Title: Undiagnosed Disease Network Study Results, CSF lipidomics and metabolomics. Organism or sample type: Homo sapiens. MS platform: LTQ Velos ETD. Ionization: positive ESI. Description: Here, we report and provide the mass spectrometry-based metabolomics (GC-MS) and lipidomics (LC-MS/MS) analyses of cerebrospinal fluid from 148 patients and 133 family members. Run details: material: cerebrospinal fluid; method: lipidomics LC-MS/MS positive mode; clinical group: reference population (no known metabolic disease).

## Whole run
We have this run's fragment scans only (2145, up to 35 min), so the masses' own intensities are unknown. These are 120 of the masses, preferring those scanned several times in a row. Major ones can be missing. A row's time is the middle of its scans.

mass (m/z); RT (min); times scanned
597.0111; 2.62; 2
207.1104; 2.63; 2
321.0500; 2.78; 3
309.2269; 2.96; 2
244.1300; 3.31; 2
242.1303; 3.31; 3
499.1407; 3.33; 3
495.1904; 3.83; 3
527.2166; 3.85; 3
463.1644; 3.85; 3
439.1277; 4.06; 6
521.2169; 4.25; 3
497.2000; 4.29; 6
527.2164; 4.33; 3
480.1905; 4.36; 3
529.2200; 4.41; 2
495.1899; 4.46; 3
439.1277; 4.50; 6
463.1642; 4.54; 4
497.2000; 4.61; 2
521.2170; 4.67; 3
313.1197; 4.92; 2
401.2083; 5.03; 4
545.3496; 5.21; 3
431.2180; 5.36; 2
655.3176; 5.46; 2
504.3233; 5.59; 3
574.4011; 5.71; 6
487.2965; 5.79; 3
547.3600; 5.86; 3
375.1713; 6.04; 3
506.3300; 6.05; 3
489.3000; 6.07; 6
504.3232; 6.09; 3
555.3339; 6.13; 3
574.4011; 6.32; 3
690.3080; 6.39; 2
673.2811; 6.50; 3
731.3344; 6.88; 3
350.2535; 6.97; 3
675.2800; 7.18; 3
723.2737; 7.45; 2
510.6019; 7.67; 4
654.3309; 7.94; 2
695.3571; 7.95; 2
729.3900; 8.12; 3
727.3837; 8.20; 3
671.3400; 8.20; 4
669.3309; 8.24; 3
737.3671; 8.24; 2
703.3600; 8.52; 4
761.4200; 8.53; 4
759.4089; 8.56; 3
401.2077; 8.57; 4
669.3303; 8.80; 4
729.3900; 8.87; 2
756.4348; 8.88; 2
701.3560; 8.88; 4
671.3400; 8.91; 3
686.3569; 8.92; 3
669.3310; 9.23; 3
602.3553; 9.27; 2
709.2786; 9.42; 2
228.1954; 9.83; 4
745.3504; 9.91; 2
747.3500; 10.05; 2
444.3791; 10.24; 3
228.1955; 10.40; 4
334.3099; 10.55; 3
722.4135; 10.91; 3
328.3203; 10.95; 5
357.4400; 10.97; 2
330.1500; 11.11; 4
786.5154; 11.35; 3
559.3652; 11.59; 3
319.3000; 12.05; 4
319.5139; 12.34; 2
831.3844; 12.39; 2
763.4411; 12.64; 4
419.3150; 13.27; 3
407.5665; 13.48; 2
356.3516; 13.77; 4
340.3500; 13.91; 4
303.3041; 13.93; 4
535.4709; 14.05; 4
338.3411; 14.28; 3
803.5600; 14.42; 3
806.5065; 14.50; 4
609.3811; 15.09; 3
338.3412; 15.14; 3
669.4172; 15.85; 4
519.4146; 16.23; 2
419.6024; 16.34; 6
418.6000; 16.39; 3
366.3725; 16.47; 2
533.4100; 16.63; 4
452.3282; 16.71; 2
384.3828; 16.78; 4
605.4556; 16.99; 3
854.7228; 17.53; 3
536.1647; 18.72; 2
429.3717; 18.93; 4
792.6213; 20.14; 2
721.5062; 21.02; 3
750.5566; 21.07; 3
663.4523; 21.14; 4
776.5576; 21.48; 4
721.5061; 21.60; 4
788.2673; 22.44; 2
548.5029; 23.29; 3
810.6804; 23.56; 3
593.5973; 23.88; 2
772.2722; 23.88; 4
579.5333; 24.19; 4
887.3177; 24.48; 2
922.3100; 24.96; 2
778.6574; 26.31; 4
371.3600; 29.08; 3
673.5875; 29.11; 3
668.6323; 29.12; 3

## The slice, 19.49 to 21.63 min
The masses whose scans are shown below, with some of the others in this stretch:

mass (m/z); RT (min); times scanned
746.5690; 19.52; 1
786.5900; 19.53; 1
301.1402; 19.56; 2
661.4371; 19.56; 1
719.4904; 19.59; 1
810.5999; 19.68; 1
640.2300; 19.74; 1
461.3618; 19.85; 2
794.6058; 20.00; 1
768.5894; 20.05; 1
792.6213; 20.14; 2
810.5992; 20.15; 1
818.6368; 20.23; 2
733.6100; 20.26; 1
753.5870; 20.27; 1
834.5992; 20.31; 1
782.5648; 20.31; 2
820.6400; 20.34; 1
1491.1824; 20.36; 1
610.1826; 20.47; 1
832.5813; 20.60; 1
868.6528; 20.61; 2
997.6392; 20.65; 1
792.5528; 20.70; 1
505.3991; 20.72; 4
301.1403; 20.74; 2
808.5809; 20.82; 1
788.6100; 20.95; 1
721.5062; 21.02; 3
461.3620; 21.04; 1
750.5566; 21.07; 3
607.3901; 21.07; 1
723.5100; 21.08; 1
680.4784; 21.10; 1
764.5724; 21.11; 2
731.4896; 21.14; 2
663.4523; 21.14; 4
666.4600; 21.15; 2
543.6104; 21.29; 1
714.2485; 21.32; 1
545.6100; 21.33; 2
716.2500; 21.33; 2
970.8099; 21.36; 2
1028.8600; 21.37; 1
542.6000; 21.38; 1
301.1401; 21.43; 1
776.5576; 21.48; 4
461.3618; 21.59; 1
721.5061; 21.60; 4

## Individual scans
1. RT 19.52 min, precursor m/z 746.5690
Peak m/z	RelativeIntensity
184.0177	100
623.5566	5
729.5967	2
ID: Best ion formula, uncertain: C41H81NO8P+. This scan alone may not settle the call. Much of the strong signal is not assigned to this ion.

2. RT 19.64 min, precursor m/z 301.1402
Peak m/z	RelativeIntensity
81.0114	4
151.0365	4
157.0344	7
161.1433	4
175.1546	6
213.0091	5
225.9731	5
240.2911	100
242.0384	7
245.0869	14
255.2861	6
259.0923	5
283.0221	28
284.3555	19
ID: Composition C16H22NaO4+; not identified further. Another ion of the same compound would help confirm this.

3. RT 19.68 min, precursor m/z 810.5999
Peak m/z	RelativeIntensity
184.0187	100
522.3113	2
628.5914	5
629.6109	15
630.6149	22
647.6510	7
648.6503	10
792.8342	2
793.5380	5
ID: Best ion formula, uncertain: C46H85NO8P+. Much of the strong signal is not assigned to this ion.

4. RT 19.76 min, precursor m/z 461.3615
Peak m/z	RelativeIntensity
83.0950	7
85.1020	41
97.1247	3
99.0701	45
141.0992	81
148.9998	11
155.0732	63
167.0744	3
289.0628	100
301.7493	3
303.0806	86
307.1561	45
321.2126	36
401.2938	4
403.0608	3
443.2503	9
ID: Composition C29H49O4+; not identified further. This scan alone may not settle the call. Much of the strong signal is not assigned to this ion.

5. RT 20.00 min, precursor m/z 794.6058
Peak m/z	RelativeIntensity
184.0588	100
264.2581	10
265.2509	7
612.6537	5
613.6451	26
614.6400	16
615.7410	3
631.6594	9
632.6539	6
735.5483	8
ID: Best ion formula, uncertain: C46H85NO7P+. Another ion of the same compound would help confirm this.

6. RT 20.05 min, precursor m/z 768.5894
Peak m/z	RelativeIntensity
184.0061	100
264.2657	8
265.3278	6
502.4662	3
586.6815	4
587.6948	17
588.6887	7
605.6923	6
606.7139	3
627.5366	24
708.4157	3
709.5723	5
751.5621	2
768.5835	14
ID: Best ion formula, uncertain: C44H83NO7P+. This scan alone may not settle the call.

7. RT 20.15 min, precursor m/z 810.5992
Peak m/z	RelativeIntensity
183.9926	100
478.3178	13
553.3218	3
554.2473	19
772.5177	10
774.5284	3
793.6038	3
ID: Best ion formula, uncertain: C46H85NO8P+. Class: Glycerophospholipids.
Fragment ions:
  183.9926 = C7H5O4P+•

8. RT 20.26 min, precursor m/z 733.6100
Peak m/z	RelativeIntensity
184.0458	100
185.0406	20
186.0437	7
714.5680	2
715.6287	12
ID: Best ion formula, uncertain: C42H86O7P+. This scan alone may not settle the call. Much of the strong signal is not assigned to this ion.

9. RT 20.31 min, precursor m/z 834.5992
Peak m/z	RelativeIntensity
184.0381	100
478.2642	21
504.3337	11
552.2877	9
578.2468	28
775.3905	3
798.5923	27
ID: Best ion formula, uncertain: C48H85NO8P+. This scan alone may not settle the call.

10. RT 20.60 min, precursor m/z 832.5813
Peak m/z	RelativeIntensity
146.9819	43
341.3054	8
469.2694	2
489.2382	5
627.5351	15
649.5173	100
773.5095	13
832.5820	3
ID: Tentatively the lipid PC 38:4 (C46H84NO8P, [M+Na]+).
Fragment ions:
  832.5820 = C46H84NNaO8P+ precursor
  773.5095 = C43H75NaO8P+ loss of C3H9N
  627.5351 = C41H71O4+
  489.2382 = C25H39NaO6P+
  341.3054 = C21H41O3+
  146.9819 = C2H5NaO4P+

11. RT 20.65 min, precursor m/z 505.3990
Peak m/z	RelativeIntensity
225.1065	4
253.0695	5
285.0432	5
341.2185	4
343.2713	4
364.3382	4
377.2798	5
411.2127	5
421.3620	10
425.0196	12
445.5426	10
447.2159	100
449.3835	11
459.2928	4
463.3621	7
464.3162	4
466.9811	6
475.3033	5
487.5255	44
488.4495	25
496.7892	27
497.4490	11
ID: Best ion formula, uncertain: C30H53N2O4+. This scan alone may not settle the call. Much of the strong signal is not assigned to this ion.

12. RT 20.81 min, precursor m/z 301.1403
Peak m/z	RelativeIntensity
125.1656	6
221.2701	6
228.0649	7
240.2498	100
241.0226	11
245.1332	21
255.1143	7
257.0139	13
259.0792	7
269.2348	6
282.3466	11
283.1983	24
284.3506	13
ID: Best ion formula, uncertain: C16H22NaO4+. This scan alone may not settle the call.

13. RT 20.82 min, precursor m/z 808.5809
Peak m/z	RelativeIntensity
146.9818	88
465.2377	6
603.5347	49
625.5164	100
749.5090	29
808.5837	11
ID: Best ion formula, uncertain: C44H84NNaO8P+. Class: Glycerophospholipids.
Fragment ions:
  808.5837 = C44H84NNaO8P+ precursor
  749.5090 = C41H75NaO8P+ loss of C3H9N
  603.5347 = C39H71O4+
  465.2377 = C23H39NaO6P+
  146.9818 = C2H5NaO4P+

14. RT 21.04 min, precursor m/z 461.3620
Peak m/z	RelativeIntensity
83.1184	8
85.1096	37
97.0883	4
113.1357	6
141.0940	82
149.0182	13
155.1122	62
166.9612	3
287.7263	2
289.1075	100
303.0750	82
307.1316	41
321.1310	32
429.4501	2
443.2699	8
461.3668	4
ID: Composition C29H49O4+; not identified further. This scan alone may not settle the call. Much of the strong signal is not assigned to this ion.

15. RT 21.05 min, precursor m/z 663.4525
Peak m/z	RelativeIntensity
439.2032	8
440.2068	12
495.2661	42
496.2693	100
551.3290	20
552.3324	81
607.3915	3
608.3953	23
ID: Tentatively Tris(2,4-di-tert-butylphenyl)phosphate, CC(C)(C)c1ccc(OP(=O)(Oc2ccc(C(C)(C)C)cc2C(C)(C)C)Oc2ccc(C(C)(C)C)cc2C(C)(C)C)c(C(C)(C)C)c1 (C42H63O4P, [M+H]+).

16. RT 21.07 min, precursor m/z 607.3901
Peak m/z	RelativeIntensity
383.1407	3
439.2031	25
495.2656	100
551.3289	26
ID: C38H56O4P+; most likely C38H55O4P as [M+H]+. No structure assigned. Class: Organic phosphoric acids and derivatives.
Structure candidates for C38H55O4P [M+H]+, most likely first:
  CC(C)(C)c1ccc(OP(=O)(Oc2ccc(C(C)(C)C)cc2C(C)(C)C)Oc2ccc(C(C)(C)C)cc2C(C)(C)C)cc1 (in silico) 0.16
  (2-tert-butylphenyl) bis(2,4-ditert-butylphenyl) phosphate, CC(C)(C)c1ccc(OP(=O)(Oc2ccccc2C(C)(C)C)Oc2ccc(C(C)(C)C)cc2C(C)(C)C)c(C(C)(C)C)c1 0.04
  something else 0.80
Fragment ions:
  551.3289 = C34H48O4P+ loss of C4H8
  495.2656 = C30H40O4P+
  439.2031 = C26H32O4P+

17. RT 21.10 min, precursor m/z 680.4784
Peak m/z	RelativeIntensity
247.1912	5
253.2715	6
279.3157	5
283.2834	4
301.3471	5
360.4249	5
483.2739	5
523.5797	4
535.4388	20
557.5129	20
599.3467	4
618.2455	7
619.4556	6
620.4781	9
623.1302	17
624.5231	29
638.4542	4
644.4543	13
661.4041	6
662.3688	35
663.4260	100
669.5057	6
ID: Best ion formula, uncertain: C42H67NO4P+. Another ion of the same compound would help confirm this.

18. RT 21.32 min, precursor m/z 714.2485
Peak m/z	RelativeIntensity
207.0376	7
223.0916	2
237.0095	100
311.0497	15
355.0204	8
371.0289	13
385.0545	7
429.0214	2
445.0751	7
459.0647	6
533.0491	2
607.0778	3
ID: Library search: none. Candidate ion formulas, none certain: C34H40N3O14+ 0.12.

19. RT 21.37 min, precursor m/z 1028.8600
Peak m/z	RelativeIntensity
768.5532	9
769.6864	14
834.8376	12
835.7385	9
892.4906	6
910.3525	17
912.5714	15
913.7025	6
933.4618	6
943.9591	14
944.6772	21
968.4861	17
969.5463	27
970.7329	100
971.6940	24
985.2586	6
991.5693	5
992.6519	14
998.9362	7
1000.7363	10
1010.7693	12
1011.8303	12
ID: Best ion formula, uncertain: C67H114NO6+. This scan alone may not settle the call. Much of the strong signal is not assigned to this ion.

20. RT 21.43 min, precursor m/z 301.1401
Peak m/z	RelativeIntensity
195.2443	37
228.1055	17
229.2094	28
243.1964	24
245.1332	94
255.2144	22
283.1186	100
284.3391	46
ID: Best ion formula, uncertain: C16H22NaO4+. This scan alone may not settle the call.

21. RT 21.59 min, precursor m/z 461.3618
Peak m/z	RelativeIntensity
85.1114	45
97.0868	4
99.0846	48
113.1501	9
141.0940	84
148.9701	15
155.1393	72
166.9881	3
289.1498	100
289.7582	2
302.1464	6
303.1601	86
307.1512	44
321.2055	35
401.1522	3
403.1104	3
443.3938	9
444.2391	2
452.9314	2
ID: Composition C29H49O4+; not identified further. This scan alone may not settle the call. Much of the strong signal is not assigned to this ion.

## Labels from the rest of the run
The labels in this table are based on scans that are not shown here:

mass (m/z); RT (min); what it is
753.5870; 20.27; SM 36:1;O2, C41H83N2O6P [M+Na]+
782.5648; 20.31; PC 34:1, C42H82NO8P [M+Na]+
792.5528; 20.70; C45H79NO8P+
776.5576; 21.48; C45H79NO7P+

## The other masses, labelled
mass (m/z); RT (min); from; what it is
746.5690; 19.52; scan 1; tentatively C41H81NO8P+ (the spectrum may be mixed)
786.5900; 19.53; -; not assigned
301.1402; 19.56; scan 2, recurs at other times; probably C16H22NaO4+ (perhaps background, or a peak's tail)
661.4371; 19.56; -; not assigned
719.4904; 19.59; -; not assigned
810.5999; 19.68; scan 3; tentatively C46H85NO8P+ (the spectrum may be mixed)
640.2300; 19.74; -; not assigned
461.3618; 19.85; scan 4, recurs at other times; probably C29H49O4+ (the spectrum may be mixed) (perhaps background, or a peak's tail)
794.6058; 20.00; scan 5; tentatively C46H85NO7P+
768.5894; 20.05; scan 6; tentatively C44H83NO7P+
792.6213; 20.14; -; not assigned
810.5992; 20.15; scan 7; tentatively C46H85NO8P+
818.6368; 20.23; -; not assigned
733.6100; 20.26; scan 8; tentatively C42H86O7P+ (the spectrum may be mixed)
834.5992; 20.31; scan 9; tentatively C48H85NO8P+
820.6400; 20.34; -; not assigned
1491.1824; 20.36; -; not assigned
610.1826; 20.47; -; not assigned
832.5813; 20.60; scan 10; tentatively PC 38:4, C46H84NO8P [M+Na]+
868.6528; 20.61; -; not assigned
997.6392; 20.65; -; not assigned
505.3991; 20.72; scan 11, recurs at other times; tentatively C30H53N2O4+ (the spectrum may be mixed) (perhaps background, or a peak's tail)
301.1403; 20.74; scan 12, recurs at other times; tentatively C16H22NaO4+ (perhaps background, or a peak's tail)
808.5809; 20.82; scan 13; tentatively C44H84NNaO8P+
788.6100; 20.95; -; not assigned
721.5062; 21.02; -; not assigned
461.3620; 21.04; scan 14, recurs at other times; probably C29H49O4+ (the spectrum may be mixed) (perhaps background, or a peak's tail)
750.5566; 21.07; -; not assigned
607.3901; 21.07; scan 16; probably C38H55O4P [M+H]+
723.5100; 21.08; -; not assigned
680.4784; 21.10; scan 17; tentatively C42H67NO4P+
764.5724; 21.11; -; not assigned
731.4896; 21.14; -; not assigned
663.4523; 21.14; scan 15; tentatively Tris(2,4-di-tert-butylphenyl)phosphate, C42H63O4P [M+H]+, usually a lab contaminant
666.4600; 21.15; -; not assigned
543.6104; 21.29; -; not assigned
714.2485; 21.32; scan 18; not assigned
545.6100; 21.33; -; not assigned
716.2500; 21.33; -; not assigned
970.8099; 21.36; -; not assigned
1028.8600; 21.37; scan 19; tentatively C67H114NO6+ (the spectrum may be mixed)
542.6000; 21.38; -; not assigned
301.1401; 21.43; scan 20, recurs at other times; tentatively C16H22NaO4+ (perhaps background, or a peak's tail)
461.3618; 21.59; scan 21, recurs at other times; probably C29H49O4+ (the spectrum may be mixed) (perhaps background, or a peak's tail)
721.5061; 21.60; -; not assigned